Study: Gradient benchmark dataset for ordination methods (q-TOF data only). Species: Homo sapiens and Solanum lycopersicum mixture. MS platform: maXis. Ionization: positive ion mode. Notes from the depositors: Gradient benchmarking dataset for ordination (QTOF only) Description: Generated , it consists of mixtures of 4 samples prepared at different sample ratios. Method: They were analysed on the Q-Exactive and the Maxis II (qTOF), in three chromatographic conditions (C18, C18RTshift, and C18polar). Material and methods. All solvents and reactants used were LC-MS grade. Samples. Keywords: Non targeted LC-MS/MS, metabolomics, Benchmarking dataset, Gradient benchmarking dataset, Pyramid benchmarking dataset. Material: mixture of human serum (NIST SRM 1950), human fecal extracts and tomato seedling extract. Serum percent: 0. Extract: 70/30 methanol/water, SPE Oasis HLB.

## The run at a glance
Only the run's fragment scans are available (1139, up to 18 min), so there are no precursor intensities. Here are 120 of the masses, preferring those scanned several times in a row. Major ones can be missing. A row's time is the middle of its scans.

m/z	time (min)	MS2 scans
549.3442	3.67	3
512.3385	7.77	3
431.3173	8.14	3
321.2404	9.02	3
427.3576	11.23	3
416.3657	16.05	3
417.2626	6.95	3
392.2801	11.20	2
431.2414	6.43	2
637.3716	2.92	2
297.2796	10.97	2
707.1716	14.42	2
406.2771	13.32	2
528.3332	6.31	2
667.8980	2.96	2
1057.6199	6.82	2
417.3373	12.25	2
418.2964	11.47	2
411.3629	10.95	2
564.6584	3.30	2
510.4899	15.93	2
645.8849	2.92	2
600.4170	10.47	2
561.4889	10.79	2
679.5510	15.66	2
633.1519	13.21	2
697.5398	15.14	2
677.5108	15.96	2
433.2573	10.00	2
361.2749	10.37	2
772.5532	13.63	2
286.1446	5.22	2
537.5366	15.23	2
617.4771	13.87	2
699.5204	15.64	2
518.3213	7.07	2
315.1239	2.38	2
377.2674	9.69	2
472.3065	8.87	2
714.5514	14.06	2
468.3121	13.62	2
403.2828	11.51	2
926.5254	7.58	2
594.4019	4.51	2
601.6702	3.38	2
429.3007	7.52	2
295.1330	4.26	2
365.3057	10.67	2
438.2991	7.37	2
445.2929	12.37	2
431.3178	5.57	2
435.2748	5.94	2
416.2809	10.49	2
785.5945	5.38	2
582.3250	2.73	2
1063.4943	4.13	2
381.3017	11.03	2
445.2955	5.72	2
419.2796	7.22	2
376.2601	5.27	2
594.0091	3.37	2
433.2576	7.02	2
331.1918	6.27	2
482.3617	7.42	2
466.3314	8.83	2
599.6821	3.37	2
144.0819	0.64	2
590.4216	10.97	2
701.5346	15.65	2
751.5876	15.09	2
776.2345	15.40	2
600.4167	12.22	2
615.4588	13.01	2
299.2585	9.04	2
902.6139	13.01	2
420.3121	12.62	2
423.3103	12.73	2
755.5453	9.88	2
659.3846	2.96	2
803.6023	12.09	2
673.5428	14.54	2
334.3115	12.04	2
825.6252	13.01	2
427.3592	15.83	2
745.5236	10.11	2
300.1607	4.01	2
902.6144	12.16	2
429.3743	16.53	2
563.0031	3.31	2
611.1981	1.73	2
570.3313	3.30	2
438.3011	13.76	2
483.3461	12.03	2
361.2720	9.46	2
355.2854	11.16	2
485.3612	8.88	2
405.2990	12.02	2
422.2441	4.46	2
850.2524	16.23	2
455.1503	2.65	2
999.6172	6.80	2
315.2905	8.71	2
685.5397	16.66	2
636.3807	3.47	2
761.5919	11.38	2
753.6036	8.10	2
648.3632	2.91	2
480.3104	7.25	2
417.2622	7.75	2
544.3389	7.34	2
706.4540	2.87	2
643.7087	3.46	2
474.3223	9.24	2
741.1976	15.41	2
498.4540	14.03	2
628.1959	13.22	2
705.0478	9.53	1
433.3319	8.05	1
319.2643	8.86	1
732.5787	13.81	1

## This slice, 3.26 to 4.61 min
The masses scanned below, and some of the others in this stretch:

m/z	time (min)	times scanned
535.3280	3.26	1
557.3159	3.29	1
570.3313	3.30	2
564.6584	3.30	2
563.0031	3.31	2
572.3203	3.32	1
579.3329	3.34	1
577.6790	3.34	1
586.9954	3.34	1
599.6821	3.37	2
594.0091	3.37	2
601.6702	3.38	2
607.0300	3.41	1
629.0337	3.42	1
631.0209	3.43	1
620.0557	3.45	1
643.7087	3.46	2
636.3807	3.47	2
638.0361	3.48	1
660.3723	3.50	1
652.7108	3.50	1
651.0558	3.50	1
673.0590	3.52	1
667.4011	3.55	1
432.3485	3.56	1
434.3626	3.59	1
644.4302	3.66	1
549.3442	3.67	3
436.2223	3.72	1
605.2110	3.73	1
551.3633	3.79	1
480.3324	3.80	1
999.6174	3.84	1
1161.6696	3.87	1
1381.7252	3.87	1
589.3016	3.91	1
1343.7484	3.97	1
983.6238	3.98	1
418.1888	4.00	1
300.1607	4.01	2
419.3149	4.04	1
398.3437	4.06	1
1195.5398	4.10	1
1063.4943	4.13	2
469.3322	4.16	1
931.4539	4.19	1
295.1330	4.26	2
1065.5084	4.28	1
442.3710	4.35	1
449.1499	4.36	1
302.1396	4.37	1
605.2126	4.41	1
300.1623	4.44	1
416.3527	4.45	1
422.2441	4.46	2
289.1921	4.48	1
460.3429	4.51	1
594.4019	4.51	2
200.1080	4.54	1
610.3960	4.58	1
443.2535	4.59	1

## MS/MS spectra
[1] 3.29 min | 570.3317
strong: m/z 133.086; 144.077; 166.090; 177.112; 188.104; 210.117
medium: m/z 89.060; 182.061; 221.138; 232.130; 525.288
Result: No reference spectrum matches. Formula: undetermined. Low-mass fragments fit 133.086 C6H13O3+, 89.060 C4H9O2+. Possible markers: 133.086 (polyethylene glycol unit), 89.060 (polyethylene glycol unit).

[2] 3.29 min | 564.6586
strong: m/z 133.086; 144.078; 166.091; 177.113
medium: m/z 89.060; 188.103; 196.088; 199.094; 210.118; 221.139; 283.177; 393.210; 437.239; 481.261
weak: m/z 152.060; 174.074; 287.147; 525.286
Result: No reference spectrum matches. Formula: undetermined. Low-mass fragments fit 133.086 C6H13O3+, 89.060 C4H9O2+. Possible markers: 133.086 (polyethylene glycol unit), 89.060 (polyethylene glycol unit).

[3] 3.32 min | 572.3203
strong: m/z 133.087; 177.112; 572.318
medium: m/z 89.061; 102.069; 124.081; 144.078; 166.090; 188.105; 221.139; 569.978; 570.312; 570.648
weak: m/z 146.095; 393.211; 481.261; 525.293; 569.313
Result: Tentative composition C30H47NNaO8+. This ion alone may not settle the call. Estimated probability 0.80.
Peaks: 572.318 precursor; 393.211 C19H32NNaO6+•; 188.105 C10H15NNaO+; 146.095 C8H13NNa+; 144.078 C8H11NNa+

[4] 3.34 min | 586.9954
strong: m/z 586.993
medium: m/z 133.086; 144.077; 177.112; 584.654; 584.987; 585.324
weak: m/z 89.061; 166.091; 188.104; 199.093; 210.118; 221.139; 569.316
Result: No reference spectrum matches. Formula: undetermined. Low-mass fragments fit 133.086 C6H13O3+, 89.061 C4H9O2+. Possible markers: 133.086 (polyethylene glycol unit), 89.061 (polyethylene glycol unit).

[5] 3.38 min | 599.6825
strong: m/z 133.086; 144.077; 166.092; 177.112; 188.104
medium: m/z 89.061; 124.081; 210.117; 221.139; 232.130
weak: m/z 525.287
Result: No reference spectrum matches. Formula: undetermined. Low-mass fragments fit 133.086 C6H13O3+, 89.061 C4H9O2+. Possible markers: 133.086 (polyethylene glycol unit), 89.061 (polyethylene glycol unit).

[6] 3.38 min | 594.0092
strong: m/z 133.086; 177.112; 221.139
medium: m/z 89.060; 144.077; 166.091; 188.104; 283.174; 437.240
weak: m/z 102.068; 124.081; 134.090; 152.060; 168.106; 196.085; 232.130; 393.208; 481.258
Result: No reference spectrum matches. Formula: undetermined. Low-mass fragments fit 144.077 C5H10N3O2+, 133.086 C6H13O3+, 89.060 C4H9O2+. Possible markers: 133.086 (polyethylene glycol unit), 89.060 (polyethylene glycol unit).

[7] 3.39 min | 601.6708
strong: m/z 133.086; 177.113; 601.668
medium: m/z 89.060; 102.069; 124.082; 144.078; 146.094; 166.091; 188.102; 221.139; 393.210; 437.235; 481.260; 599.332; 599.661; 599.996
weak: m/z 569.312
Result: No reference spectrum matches. Formula: undetermined. Low-mass fragments fit 133.086 C6H13O3+, 89.060 C4H9O2+. Possible markers: 133.086 (polyethylene glycol unit), 89.060 (polyethylene glycol unit).

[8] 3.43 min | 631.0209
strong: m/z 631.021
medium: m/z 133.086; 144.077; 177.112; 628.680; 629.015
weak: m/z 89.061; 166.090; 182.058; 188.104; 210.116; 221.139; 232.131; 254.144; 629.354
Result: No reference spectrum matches. Formula: undetermined. Low-mass fragments fit 144.077 C5H10N3O2+, 133.086 C6H13O3+. Possible markers: 133.086 (polyethylene glycol unit).

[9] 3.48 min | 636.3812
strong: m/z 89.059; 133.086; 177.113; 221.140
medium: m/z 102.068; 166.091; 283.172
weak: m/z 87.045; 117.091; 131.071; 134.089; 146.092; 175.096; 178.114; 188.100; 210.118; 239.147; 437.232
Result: Tentative composition C27H58NO15+. Estimated probability 0.54.
Peaks: 177.113 C8H17O4+; 175.096 C8H15O4+; 133.086 C6H13O3+; 131.071 C6H11O3+; 117.091 C6H13O2+; 89.059 C4H9O2+; 87.045 C4H7O2+
Candidates for C27H54O15 [M+NH4]+, with the chance of each: O=C(CCOCCOCCOCCOCCOCCOCCO)OCCOCCOCCOCCOCCOCCO (in silico): 0.11; not listed: 0.89

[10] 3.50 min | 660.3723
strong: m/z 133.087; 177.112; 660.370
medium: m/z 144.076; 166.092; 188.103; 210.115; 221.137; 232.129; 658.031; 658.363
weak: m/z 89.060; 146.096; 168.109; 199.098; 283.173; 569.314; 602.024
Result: Tentative composition C32H50N7O8+. The call may need more than this one scan. Estimated probability 0.62.
Peaks: 283.173 C8H23N6O5+; 232.129 C9H18N3O4+; 210.115 C14H14N2+•; 199.098 C11H11N4+; 188.103 C7H14N3O3+; 146.096 C10H12N+; 144.076 C5H10N3O2+

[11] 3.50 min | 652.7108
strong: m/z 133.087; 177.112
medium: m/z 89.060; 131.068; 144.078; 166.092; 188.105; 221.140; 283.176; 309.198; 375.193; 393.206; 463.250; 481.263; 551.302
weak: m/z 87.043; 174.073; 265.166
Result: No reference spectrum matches. Formula: undetermined. Low-mass fragments fit 133.087 C6H13O3+, 89.060 C4H9O2+. Possible markers: 133.087 (polyethylene glycol unit), 89.060 (polyethylene glycol unit).

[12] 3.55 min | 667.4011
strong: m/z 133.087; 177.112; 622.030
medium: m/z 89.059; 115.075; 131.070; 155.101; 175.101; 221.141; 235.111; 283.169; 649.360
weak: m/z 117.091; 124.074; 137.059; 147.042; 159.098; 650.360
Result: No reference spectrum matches. Formula: undetermined. Low-mass fragments fit 133.087 C6H13O3+, 117.091 C6H13O2+, 115.075 C6H11O2+. Possible markers: 133.087 (polyethylene glycol unit).

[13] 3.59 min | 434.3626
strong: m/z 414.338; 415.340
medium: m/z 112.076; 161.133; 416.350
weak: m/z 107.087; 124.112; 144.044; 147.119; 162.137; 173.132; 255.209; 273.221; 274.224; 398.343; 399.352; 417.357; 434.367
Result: C27H48NO3+; most likely C27H47NO3 as [M+H]+. No structure assigned.

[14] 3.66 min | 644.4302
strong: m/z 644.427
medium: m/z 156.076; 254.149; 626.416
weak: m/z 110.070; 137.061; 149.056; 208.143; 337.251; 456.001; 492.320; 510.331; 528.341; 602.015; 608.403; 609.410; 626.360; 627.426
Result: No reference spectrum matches. Ranked ion formulas (unconfirmed): C32H64NNaO8P+, score 0.53. Top candidate: [M+Na]+ of C32H64NO8P. Under C32H64NNaO8P+: assigned ions: 626.416 C32H62NNaO7P+, 528.341 C26H52NNaO6P+, 510.331 C26H50NNaO5P+, 137.061 C8H9O2+.

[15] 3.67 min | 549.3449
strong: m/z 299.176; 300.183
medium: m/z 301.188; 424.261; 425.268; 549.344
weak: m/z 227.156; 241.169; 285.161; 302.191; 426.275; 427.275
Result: C32H45N4O4+; most likely C32H44N4O4 as [M+H]+. No structure assigned. Estimated probability 0.89. Likely class: Tetrapyrroles and derivatives. A better scan would help confirm this.
Peaks: 549.344 precursor; 426.275 C25H36N3O3+; 424.261 C25H34N3O3+; 300.183 C18H24N2O2+•; 299.176 C18H23N2O2+

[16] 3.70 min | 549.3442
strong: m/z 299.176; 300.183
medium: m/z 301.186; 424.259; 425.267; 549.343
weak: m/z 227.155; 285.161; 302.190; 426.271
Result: C32H45N4O4+; most likely C32H44N4O4 as [M+H]+. No structure assigned. A better scan would help confirm this. Estimated probability 0.88.
Peaks: 549.343 precursor; 425.267 C25H35N3O3+•; 424.259 C25H34N3O3+; 300.183 C18H24N2O2+•; 299.176 C18H23N2O2+

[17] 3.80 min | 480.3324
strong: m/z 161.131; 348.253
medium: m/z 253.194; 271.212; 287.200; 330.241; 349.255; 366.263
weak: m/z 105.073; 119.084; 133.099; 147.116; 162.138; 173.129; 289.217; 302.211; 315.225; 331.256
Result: Tentative composition C27H46NO6+. Estimated probability 0.79.
Peaks: 348.253 C21H34NO3+; 302.211 C19H28NO2+; 289.217 C19H29O2+; 287.200 C19H27O2+; 147.116 C11H15+

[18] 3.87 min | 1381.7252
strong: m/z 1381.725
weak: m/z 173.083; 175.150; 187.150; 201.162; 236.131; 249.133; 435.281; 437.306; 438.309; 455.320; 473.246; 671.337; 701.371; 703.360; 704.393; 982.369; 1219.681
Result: [M+Na]+ of C72H110O24; probably Coreanoside F1, CC1CCC2(C(=O)OC3OC(CO)C(O)C(O)C3O)CCC3(C)C(=CCC4C5(C)CC(O)C(O)C(C)(C(=O)OC6C(O)CC7(C)C(CCC8(C)C7CC=C7C9C(C(=O)OC%10OC(CO)C(O)C(O)C%10O)(CCC(C)C9(C)O)CCC78C)C6(CO)C(=O)O)C5CCC43C)C2C1(C)O or a near isomer. This ion alone may not settle the call. Estimated probability 0.76.
Peaks: 1381.725 precursor; 455.320 C22H47O9+; 438.309 C27H43NaO3+•; 437.306 C29H41O3+; 249.133 C11H21O6+

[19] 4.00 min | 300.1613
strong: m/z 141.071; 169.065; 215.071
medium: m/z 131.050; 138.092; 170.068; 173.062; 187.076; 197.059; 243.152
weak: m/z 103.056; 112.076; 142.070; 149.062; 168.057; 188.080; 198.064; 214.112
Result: [M+H]+ of C18H21NO3; best candidate, uncertain: O=C(C=CC=CC=Cc1ccc(O)c(O)c1)N1CCCCC1. Estimated probability 0.57.
Peaks: 215.071 C13H11O3+ loss of C5H11N; 197.059 C13H9O2+; 187.076 C12H11O2+; 169.065 C12H9O+; 141.071 C11H9+; 138.092 C8H12NO+; 131.050 C9H7O+; 112.076 C6H10NO+
Candidates for C18H21NO3 [M+H]+, with the chance of each: O=C(C=CC=CC=Cc1ccc(O)c(O)c1)N1CCCCC1: 0.57; not listed: 0.43

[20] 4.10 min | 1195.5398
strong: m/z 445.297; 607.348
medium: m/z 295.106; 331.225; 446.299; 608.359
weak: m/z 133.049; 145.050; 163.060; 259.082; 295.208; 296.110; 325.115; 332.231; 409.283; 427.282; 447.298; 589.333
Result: Ion formula C55H87O28+; adduct and structure open.

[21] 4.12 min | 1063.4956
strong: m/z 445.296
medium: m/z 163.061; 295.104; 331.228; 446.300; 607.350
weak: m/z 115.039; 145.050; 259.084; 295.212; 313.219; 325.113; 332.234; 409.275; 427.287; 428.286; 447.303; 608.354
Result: C50H79O24+; most likely C50H78O24 as [M+H]+. No structure assigned. Estimated probability 0.97. Likely class: Steroids and steroid derivatives.
Peaks: 607.350 C33H51O10+; 445.296 C27H41O5+; 331.228 C21H31O3+; 325.113 C12H21O10+; 163.061 C6H11O5+; 145.050 C6H9O4+

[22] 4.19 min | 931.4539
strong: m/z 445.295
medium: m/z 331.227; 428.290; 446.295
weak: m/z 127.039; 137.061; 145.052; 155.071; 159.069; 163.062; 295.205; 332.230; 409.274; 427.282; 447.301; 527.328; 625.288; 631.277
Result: [M+H]+ of C45H70O20; a weak lead is CC1CCC2(OC1)OC1CC3C4CCC5CC(OC6OC(CO)C(OC7OC(CO)C(O)C(O)C7OC7OC(CO)C(O)C(O)C7O)C(O)C6O)C(O)CC5(C)C4=CC(=O)C3(C)C1C2C or something close to it. Estimated probability 0.50.
Peaks: 625.288 C31H45O13+; 445.295 C27H41O5+; 409.274 C27H37O3+; 331.227 C21H31O3+; 295.205 C21H27O+; 155.071 C8H11O3+; 137.061 C8H9O2+; 127.039 C6H7O3+
Candidates for C45H70O20 [M+H]+, with the chance of each: CC1CCC2(OC1)OC1CC3C4CCC5CC(OC6OC(CO)C(OC7OC(CO)C(O)C(O)C7OC7OC(CO)C(O)C(O)C7O)C(O)C6O)C(O)CC5(C)C4=CC(=O)C3(C)C1C2C: 0.40; not listed: 0.60

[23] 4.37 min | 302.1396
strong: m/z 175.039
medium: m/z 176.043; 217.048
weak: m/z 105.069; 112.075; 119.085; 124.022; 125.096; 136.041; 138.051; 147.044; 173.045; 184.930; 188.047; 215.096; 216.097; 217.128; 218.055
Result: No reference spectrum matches. Ranked ion formulas (unconfirmed): C17H20NO4+, score 0.74. Top candidate: [M+H]+ of C17H19NO4. Under C17H20NO4+: fragment formulas: 175.039 C10H7O3+, 147.044 C9H7O2+, 125.096 C8H13O+, 119.085 C9H11+, 112.075 C6H10NO+, 105.069 C8H9+.

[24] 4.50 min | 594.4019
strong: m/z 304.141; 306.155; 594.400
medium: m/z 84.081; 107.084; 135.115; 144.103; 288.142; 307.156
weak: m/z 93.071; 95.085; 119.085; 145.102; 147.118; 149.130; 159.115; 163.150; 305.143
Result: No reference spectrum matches. Formula: undetermined. Low-mass fragments fit 93.071 C7H9+, 84.081 C5H10N+. Possible markers: 84.081 (lysine or pipecolate immonium).

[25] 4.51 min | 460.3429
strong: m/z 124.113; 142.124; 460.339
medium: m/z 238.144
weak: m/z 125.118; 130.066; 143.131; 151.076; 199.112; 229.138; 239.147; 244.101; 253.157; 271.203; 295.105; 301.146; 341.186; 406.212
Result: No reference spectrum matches. Formula: undetermined. Low-mass fragments fit 151.076 C9H11O2+, 130.066 C9H8N+.

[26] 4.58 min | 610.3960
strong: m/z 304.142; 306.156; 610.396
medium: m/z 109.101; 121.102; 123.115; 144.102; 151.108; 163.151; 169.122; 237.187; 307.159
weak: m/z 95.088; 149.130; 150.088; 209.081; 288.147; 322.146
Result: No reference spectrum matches. Formula: undetermined. Low-mass fragments fit 151.108 C5H15N2O3+, 144.102 C7H14NO2+, 109.101 C8H13+.

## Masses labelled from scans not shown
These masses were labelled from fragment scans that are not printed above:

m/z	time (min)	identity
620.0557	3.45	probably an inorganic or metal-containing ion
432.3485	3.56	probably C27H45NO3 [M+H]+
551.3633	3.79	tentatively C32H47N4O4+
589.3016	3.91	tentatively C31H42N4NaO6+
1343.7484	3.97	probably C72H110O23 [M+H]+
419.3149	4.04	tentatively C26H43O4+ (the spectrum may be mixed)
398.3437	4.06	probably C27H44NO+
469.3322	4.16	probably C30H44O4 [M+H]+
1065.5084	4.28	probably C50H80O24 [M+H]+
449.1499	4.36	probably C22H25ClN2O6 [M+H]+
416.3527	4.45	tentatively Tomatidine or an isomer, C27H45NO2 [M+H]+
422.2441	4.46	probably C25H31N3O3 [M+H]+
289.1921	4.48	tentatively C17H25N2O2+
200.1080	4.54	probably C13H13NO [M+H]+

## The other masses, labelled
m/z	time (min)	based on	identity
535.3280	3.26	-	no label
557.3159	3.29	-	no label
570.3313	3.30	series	probably an ethoxylated polymer, one of a series 44.026 Da apart in neutral mass
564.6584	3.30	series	probably an ethoxylated polymer, one of a series 44.026 Da apart in neutral mass
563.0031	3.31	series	probably an ethoxylated polymer, one of a series 44.026 Da apart in neutral mass
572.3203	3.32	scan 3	tentatively C30H47NNaO8+, in a PEG-type series, so probably a contaminant
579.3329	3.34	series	probably an ethoxylated polymer, one of a series 44.026 Da apart in neutral mass
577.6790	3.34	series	probably an ethoxylated polymer, one of a series 44.026 Da apart in neutral mass
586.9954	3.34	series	probably an ethoxylated polymer, one of a series 44.026 Da apart in neutral mass
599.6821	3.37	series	probably an ethoxylated polymer, one of a series 44.026 Da apart in neutral mass
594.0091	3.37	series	probably an ethoxylated polymer, one of a series 44.026 Da apart in neutral mass
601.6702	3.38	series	probably an ethoxylated polymer, one of a series 44.026 Da apart in neutral mass
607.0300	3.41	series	probably an ethoxylated polymer, one of a series 44.026 Da apart in neutral mass
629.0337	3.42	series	probably an ethoxylated polymer, one of a series 44.026 Da apart in neutral mass
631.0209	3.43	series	probably an ethoxylated polymer, one of a series 44.026 Da apart in neutral mass
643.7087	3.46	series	probably an ethoxylated polymer, one of a series 44.026 Da apart in neutral mass
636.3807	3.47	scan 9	tentatively C27H58NO15+
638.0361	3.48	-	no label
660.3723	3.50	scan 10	tentatively C32H50N7O8+
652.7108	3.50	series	probably an ethoxylated polymer, one of a series 44.026 Da apart in neutral mass
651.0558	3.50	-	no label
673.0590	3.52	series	probably an ethoxylated polymer, one of a series 44.026 Da apart in neutral mass
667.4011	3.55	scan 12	no label
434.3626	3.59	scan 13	probably C27H47NO3 [M+H]+
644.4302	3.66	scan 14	no label
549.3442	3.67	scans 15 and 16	probably C32H44N4O4 [M+H]+
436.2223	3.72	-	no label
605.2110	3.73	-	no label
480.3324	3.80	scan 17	tentatively C27H46NO6+
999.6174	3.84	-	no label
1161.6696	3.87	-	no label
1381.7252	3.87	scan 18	likely Coreanoside F1 or an isomer, C72H110O24 [M+Na]+
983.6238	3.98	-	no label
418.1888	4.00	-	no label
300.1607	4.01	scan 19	tentatively O=C(C=CC=CC=Cc1ccc(O)c(O)c1)N1CCCCC1, C18H21NO3 [M+H]+
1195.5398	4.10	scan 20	probably C55H87O28+
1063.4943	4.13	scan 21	probably C50H78O24 [M+H]+
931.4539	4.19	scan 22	tentatively CC1CCC2(OC1)OC1CC3C4CCC5CC(OC6OC(CO)C(OC7OC(CO)C(O)C(O)C7OC7OC(CO)C(O)C(O)C7O)C(O)C6O)C(O)CC5(C)C4=CC(=O)C3(C)C1C2C or an isomer, C45H70O20 [M+H]+
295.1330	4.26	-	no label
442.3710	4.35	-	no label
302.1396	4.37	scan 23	no label
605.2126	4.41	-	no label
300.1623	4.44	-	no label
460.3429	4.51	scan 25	no label
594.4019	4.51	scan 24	no label
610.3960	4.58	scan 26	no label
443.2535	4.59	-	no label